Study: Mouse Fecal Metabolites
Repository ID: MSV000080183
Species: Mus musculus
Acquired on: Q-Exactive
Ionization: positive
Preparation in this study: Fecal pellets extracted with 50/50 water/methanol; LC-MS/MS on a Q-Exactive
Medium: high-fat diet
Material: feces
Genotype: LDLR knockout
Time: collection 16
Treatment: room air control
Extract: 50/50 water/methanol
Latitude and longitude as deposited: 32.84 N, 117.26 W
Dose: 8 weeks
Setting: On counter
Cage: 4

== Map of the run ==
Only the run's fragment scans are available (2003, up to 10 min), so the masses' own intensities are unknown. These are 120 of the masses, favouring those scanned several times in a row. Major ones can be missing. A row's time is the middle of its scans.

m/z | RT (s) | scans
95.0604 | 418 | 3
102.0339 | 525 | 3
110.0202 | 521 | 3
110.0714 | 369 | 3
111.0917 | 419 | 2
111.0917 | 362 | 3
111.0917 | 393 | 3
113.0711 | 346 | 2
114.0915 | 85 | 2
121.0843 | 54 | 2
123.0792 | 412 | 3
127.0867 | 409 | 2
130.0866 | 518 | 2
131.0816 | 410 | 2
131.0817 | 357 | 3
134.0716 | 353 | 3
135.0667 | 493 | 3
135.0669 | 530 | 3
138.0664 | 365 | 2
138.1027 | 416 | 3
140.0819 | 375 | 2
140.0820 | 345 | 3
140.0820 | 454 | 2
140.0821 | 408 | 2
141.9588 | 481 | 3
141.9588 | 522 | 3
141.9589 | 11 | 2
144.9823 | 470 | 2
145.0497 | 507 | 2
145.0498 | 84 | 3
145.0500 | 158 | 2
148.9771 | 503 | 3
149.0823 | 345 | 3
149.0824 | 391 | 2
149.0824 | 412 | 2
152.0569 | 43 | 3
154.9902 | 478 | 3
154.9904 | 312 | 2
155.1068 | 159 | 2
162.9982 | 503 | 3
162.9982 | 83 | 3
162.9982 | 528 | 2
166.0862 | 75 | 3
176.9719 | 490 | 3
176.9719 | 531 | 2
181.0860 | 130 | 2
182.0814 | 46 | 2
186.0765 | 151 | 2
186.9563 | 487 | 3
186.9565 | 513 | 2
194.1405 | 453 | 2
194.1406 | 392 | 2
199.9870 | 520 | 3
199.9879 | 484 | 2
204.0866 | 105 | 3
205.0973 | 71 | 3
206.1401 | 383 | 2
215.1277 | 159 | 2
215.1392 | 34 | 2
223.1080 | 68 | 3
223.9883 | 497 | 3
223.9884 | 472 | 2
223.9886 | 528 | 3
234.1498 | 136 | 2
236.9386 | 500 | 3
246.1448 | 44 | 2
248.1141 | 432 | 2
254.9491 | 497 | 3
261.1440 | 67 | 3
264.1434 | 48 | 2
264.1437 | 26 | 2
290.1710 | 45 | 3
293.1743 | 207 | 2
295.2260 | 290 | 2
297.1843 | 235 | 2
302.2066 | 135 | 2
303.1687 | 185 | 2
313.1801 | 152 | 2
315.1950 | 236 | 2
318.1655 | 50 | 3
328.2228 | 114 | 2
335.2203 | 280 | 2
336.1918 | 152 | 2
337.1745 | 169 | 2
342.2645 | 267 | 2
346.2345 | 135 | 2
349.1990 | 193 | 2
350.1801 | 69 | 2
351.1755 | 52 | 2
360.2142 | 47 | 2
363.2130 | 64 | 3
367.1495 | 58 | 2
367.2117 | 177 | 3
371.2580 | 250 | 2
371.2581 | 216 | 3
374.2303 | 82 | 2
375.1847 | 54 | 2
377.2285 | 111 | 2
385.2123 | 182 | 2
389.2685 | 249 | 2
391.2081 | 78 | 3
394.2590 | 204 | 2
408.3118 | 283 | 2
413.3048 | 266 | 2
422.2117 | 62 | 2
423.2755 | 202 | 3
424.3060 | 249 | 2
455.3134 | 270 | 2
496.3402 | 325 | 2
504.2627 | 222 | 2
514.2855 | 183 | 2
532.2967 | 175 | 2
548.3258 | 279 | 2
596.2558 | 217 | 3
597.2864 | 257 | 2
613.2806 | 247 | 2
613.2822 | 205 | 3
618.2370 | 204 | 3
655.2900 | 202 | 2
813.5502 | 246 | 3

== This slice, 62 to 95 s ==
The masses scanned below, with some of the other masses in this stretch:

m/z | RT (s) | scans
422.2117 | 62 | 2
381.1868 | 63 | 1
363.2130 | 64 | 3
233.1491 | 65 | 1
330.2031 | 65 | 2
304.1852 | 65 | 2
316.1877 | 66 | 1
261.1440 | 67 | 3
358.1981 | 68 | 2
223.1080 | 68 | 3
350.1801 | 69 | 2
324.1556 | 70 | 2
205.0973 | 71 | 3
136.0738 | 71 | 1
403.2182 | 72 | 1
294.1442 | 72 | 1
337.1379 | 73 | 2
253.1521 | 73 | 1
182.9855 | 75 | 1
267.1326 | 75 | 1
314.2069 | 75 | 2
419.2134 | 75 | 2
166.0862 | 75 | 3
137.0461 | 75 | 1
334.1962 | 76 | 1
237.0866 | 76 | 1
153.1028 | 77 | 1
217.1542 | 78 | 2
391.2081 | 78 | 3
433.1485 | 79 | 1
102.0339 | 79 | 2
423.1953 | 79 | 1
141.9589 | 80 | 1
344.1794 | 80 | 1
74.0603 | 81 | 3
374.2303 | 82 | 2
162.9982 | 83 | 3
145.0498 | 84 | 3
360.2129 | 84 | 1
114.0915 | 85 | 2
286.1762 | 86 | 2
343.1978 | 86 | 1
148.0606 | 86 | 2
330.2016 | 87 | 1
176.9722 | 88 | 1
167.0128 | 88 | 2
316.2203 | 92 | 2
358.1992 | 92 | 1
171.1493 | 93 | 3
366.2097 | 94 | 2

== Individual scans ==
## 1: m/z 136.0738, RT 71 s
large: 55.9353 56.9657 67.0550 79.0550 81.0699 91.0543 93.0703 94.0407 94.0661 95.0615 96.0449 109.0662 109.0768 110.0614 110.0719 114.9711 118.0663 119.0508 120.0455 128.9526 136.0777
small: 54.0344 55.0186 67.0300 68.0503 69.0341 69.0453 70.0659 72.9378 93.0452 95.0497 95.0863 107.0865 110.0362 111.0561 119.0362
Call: Ion formula probably C6H11NNaO+. This ion alone may not settle the call.

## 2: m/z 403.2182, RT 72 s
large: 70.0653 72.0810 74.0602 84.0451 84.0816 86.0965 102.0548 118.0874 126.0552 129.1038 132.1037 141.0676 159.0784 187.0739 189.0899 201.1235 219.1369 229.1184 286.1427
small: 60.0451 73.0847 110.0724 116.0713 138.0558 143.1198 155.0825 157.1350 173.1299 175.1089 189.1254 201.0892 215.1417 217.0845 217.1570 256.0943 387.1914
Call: C17H31N4O7+; most likely C17H30N4O7 as [M+H]+. No structure assigned. A better scan would help confirm this. (p = 0.89).
Fragment ions: m/z 60.0451 C2H6NO+ | m/z 70.0653 C4H8N+ | m/z 72.0810 C4H10N+ | m/z 74.0602 C3H8NO+ | m/z 84.0451 C4H6NO+ | m/z 84.0816 C5H10N+ | m/z 86.0965 C5H12N+ | m/z 102.0548 C4H8NO2+ | m/z 116.0713 C5H10NO2+ | m/z 118.0874 C5H12NO2+ | m/z 126.0552 C6H8NO2+ | m/z 138.0558 C7H8NO2+ | m/z 155.0825 C7H11N2O2+ | m/z 159.0784 C9H9N3+• | m/z 173.1299 C8H17N2O2+ | m/z 175.1089 C7H15N2O3+ | m/z 187.0739 C10H9N3O+• | m/z 201.1235 C9H17N2O3+ | m/z 229.1184 C10H17N2O4+

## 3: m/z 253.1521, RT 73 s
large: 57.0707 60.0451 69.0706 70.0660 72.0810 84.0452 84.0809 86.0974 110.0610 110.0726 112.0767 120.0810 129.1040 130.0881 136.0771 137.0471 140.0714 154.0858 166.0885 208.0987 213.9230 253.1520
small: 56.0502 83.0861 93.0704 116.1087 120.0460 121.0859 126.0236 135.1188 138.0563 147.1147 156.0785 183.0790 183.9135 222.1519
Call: C11H22N2NaO3+; most likely C11H22N2O3 as [M+Na]+. No structure assigned. (p = 0.86). Likely class: Carboxylic acids and derivatives.
Fragment ions: m/z 56.0502 C3H6N+ | m/z 57.0707 C4H9+ | m/z 60.0451 C2H6NO+ | m/z 69.0706 C5H9+ | m/z 70.0660 C4H8N+ | m/z 72.0810 C4H10N+ | m/z 83.0861 C6H11+ | m/z 84.0452 C4H6NO+ | m/z 84.0809 C5H10N+ | m/z 86.0974 C5H12N+ | m/z 93.0704 C7H9+ | m/z 110.0610 C6H8NO+ | m/z 120.0810 C8H10N+ | m/z 140.0714 C7H10NO2+ | m/z 154.0858 C8H12NO2+ | m/z 253.1520 precursor

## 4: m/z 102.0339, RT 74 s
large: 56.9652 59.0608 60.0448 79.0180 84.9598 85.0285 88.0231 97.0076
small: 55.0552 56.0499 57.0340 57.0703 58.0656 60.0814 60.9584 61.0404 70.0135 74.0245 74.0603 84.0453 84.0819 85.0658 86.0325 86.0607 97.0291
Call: No annotation.

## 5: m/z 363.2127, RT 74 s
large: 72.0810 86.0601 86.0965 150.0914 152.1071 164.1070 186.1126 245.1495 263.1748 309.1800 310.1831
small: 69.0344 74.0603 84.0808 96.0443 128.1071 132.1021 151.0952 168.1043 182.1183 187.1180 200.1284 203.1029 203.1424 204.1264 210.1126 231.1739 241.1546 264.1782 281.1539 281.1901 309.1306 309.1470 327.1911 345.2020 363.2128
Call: C16H31N2O7+; most likely C16H30N2O7 as [M+H]+. No structure assigned. (p = 0.85).
Fragment ions: m/z 72.0810 C4H10N+ | m/z 84.0808 C5H10N+ | m/z 86.0601 C4H8NO+ | m/z 86.0965 C5H12N+ | m/z 96.0443 C5H6NO+ | m/z 132.1021 C6H14NO2+ | m/z 150.0914 C9H12NO+ | m/z 152.1071 C9H14NO+ | m/z 164.1070 C10H14NO+ | m/z 186.1126 C9H16NO3+ | m/z 200.1284 C10H18NO3+ | m/z 203.1424 C14H19O+ | m/z 241.1546 C12H21N2O3+ | m/z 245.1495 C11H21N2O4+ | m/z 263.1748 C15H23N2O2+ | m/z 309.1800 C16H25N2O4+ | m/z 327.1911 C16H27N2O5+ | m/z 345.2020 C16H29N2O6+ | m/z 363.2128 precursor

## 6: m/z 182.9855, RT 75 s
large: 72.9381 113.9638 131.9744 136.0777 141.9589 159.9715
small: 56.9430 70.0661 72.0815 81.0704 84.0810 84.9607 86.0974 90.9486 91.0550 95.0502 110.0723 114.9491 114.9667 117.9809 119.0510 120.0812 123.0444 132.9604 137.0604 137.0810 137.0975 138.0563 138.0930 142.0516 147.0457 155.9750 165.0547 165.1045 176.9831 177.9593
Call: Reads as iron adduct ion (FeC5H7N2O2+). (p = 0.95)

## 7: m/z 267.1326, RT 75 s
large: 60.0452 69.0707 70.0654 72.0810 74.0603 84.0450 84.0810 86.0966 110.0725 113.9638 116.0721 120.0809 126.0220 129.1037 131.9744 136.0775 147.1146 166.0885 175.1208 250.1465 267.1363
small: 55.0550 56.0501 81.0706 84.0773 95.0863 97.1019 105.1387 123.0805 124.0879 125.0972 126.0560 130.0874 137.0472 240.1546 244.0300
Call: [M+H]+ of C13H18N2O4; a weak lead is H-Thr-Phe-OH, CC(O)C(N)C(=O)NC(Cc1ccccc1)C(=O)O or something close to it. (p = 0.59). Likely class: Carboxylic acids and derivatives.
Fragment ions: m/z 55.0550 C4H7+ | m/z 56.0501 C3H6N+ | m/z 60.0452 C2H6NO+ | m/z 69.0707 C5H9+ | m/z 70.0654 C4H8N+ | m/z 72.0810 C4H10N+ | m/z 74.0603 C3H8NO+ | m/z 81.0706 C6H9+ | m/z 84.0450 C4H6NO+ | m/z 84.0810 C5H10N+ | m/z 86.0966 C5H12N+ | m/z 95.0863 C7H11+ | m/z 97.1019 C7H13+ | m/z 120.0809 C8H10N+ | m/z 123.0805 C8H11O+ | m/z 125.0972 C8H13O+ | m/z 126.0560 C6H8NO2+ | m/z 130.0874 C6H12NO2+ | m/z 267.1363 precursor
Ranked candidates for C13H18N2O4 [M+H]+: 34% H-Thr-Phe-OH, CC(O)C(N)C(=O)NC(Cc1ccccc1)C(=O)O | 66% other

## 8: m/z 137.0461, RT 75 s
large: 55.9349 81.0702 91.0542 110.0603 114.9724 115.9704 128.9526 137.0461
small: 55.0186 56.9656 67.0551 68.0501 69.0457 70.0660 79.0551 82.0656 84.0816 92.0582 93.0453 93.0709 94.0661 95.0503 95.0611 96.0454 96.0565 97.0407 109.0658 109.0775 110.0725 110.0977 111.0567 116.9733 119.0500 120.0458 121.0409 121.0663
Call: Ion formula probably C5H5N4O+. A better scan would help confirm this.

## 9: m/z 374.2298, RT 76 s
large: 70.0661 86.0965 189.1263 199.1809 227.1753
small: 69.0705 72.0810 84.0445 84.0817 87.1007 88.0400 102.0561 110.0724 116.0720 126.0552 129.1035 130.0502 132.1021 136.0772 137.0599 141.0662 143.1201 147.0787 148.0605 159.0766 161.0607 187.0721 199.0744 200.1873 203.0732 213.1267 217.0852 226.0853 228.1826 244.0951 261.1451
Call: [M+H]+ of C17H31N3O6; a weak lead is Ile-Ile-Glu, CCC(C)C(N)C(=O)NC(C(=O)NC(CCC(=O)O)C(=O)O)C(C)CC or something close to it. (p = 0.51).
Fragment ions: m/z 70.0661 C4H8N+ | m/z 72.0810 C4H10N+ | m/z 84.0445 C4H6NO+ | m/z 84.0817 C5H10N+ | m/z 86.0965 C5H12N+ | m/z 102.0561 C4H8NO2+ | m/z 126.0552 C6H8NO2+ | m/z 130.0502 C5H8NO3+ | m/z 132.1021 C6H14NO2+ | m/z 137.0599 C8H9O2+ | m/z 141.0662 C6H9N2O2+ | m/z 148.0605 C5H10NO4+ | m/z 159.0766 C6H11N2O3+ | m/z 187.0721 C7H11N2O4+ | m/z 199.1809 C11H23N2O+ | m/z 227.1753 C12H23N2O2+ | m/z 261.1451 C11H21N2O5+
Ranked candidates for C17H31N3O6 [M+H]+: 16% Ile-Ile-Glu, CCC(C)C(N)C(=O)NC(C(=O)NC(CCC(=O)O)C(=O)O)C(C)CC | 10% Leu-Leu-Glu, CC(C)CC(N)C(=O)NC(CC(C)C)C(=O)NC(CCC(=O)O)C(=O)O | 7% Ile-Leu-Glu, CCC(C)C(N)C(=O)NC(CC(C)C)C(=O)NC(CCC(=O)O)C(=O)O | 5% Leu-Ile-Glu, CCC(C)C(NC(=O)C(N)CC(C)C)C(=O)NC(CCC(=O)O)C(=O)O | 62% other

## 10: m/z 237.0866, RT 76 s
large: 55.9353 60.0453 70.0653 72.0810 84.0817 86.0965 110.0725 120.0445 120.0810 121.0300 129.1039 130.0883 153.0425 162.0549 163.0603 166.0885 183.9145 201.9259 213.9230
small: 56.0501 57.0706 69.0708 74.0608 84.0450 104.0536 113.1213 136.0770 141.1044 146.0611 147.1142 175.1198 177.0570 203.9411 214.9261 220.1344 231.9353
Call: [M+H]+ of C11H12N2O4; best candidate, uncertain: 2-[(4-acetamidobenzoyl)amino]acetic acid, CC(=O)Nc1ccc(C(=O)NCC(=O)O)cc1. (p = 0.70).
Fragment ions: m/z 57.0706 C4H9+ | m/z 60.0453 C2H6NO+ | m/z 69.0708 C5H9+ | m/z 70.0653 C4H8N+ | m/z 84.0450 C4H6NO+ | m/z 84.0817 C5H10N+ | m/z 120.0445 C7H6NO+ | m/z 120.0810 C8H10N+ | m/z 153.0425 C7H7NO3+• | m/z 162.0549 C9H8NO2+
Ranked candidates for C11H12N2O4 [M+H]+: 70% 2-[(4-acetamidobenzoyl)amino]acetic acid, CC(=O)Nc1ccc(C(=O)NCC(=O)O)cc1 | 30% other

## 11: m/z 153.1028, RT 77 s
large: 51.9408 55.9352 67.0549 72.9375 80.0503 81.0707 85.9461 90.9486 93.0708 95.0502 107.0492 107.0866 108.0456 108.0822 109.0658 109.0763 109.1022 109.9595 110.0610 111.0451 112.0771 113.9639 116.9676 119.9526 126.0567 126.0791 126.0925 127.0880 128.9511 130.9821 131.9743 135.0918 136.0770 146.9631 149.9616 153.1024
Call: Ion formula probably C8H13N2O+.

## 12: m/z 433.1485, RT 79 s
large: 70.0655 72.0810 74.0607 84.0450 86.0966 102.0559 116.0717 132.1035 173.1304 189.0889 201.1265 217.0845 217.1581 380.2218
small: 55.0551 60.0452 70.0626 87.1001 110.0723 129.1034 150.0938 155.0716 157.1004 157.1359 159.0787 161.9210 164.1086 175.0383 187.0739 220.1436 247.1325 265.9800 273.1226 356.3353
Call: Low-mass fragments fit 129.1034 C6H13N2O+, 116.0717 C5H10NO2+, 102.0559 C4H8NO2+, 86.0966 C5H12N+, 84.0450 C4H6NO+, 74.0607 C3H8NO+, 72.0810 C4H10N+, 70.0655 C4H8N+, 60.0452 C2H6NO+, 55.0551 C4H7+.

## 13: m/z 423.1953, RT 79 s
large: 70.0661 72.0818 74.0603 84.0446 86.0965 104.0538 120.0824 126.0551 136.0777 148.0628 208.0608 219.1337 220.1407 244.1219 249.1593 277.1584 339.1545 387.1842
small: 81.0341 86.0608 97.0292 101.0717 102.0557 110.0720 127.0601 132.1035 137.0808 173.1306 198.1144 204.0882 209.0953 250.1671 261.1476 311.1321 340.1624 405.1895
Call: Low-mass fragments fit 97.0292 C5H5O2+, 86.0965 C5H12N+, 84.0446 C4H6NO+, 81.0341 C5H5O+, 74.0603 C3H8NO+, 72.0818 C4H10N+, 70.0661 C4H8N+.

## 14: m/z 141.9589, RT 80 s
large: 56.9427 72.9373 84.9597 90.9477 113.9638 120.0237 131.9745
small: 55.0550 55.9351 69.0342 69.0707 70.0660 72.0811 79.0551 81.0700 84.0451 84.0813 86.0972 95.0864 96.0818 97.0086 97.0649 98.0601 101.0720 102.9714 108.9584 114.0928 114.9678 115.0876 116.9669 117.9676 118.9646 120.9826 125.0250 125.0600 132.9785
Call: Reads as inorganic or metal-containing ion. (p = 0.80)

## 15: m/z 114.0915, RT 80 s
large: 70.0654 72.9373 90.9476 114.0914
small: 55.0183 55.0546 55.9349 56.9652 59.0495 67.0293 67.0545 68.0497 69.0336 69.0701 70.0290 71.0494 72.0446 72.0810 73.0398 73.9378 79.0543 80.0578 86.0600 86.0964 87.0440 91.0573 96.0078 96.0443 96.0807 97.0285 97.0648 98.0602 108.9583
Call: Composition C6H12NO+; not identified further.

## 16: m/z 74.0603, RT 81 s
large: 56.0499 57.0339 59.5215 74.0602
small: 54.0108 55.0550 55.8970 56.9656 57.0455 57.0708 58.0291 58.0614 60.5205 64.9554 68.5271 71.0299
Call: Composition C3H8NO+; not identified further. Possibly formed in the source. (p = 1.00).
Fragment ions: m/z 56.0499 C3H6N+ | m/z 57.0339 C3H5O+ | m/z 58.0291 C2H4NO+ | m/z 74.0602 precursor

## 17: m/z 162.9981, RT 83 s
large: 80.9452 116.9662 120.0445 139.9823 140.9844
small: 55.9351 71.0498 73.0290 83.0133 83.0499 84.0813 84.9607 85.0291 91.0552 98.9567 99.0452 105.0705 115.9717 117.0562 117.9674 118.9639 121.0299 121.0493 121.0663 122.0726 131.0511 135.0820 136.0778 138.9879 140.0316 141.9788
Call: Reads as inorganic or metal-containing ion. (p = 0.80)

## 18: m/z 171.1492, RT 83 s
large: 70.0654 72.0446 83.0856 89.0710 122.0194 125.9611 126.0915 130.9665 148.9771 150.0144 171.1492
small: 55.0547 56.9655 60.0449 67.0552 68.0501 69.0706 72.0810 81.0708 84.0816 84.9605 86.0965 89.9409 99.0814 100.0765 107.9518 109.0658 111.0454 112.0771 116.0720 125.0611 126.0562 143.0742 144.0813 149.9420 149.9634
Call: [M+H]+ of C9H18N2O; best candidate, uncertain: 3-Cyclohexyl-1,1-dimethylurea, CN(C)C(=O)NC1CCCCC1. (p = 0.60).
Fragment ions: m/z 55.0547 C4H7+ | m/z 67.0552 C5H7+ | m/z 70.0654 C4H8N+ | m/z 72.0446 C3H6NO+ | m/z 72.0810 C4H10N+ | m/z 81.0708 C6H9+ | m/z 83.0856 C6H11+ | m/z 84.0816 C5H10N+ | m/z 86.0965 C5H12N+ | m/z 89.0710 C3H9N2O+ | m/z 99.0814 C6H11O+ | m/z 126.0915 C7H12NO+ | m/z 171.1492 precursor
Ranked candidates for C9H18N2O [M+H]+: 60% 3-Cyclohexyl-1,1-dimethylurea, CN(C)C(=O)NC1CCCCC1 | 40% other

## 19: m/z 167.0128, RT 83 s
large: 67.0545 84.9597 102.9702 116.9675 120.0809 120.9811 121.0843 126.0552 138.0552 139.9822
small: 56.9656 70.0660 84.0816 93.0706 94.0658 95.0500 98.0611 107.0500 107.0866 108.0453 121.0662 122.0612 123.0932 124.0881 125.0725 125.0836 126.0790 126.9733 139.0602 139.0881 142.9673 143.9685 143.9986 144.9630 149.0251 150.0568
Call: Reads as calcium adduct ion (CaC5H7N2O2+). A better scan would help confirm this. (p = 0.84)

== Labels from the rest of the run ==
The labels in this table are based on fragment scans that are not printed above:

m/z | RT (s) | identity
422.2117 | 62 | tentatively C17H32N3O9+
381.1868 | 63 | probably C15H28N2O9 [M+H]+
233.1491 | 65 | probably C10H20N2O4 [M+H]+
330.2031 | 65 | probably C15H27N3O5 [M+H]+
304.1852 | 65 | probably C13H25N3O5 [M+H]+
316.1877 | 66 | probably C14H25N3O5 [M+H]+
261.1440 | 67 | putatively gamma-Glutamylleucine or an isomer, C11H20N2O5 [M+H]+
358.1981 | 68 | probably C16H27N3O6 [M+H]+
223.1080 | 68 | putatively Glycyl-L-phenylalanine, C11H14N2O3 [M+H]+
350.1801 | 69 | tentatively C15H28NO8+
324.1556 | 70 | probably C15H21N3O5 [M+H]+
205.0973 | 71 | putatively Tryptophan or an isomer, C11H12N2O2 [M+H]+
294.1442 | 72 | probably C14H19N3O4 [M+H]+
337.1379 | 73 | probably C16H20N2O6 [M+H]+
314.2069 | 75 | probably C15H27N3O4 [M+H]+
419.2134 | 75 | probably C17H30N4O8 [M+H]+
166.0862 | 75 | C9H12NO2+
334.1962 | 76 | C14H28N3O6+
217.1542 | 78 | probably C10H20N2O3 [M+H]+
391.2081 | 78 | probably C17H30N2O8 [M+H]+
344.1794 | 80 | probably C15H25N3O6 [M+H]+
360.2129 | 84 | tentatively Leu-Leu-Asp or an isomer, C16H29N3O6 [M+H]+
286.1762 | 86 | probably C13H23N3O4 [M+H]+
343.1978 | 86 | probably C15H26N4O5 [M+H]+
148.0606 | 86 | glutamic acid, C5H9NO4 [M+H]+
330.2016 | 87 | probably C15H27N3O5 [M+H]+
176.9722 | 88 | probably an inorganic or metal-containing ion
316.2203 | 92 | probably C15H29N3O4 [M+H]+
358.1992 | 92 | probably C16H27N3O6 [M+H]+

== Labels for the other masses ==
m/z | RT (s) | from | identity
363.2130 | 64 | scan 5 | probably C16H30N2O7 [M+H]+
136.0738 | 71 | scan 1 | tentatively C6H11NNaO+
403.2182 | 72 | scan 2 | probably C17H30N4O7 [M+H]+
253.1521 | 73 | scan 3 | probably C11H22N2O3 [M+Na]+
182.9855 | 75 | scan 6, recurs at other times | probably an iron adduct ion (perhaps background, or a peak's tail)
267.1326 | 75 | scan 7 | tentatively H-Thr-Phe-OH or an isomer, C13H18N2O4 [M+H]+
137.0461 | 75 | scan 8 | tentatively C5H5N4O+
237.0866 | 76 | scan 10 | tentatively 2-[(4-acetamidobenzoyl)amino]acetic acid, C11H12N2O4 [M+H]+
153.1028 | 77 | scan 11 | tentatively C8H13N2O+
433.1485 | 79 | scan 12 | unlabelled
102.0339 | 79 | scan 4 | unlabelled
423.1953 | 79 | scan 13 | unlabelled
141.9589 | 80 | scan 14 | probably an inorganic or metal-containing ion
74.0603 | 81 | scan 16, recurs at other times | C3H8NO+ (perhaps background, or a peak's tail)
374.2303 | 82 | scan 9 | tentatively Ile-Ile-Glu or an isomer, C17H31N3O6 [M+H]+
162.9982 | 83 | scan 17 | probably an inorganic or metal-containing ion
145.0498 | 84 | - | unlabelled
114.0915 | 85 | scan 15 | probably C6H12NO+
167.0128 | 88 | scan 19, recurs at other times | probably a calcium adduct ion (perhaps background, or a peak's tail)
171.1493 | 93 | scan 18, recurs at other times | tentatively 3-Cyclohexyl-1,1-dimethylurea, C9H18N2O [M+H]+ (perhaps background, or a peak's tail)
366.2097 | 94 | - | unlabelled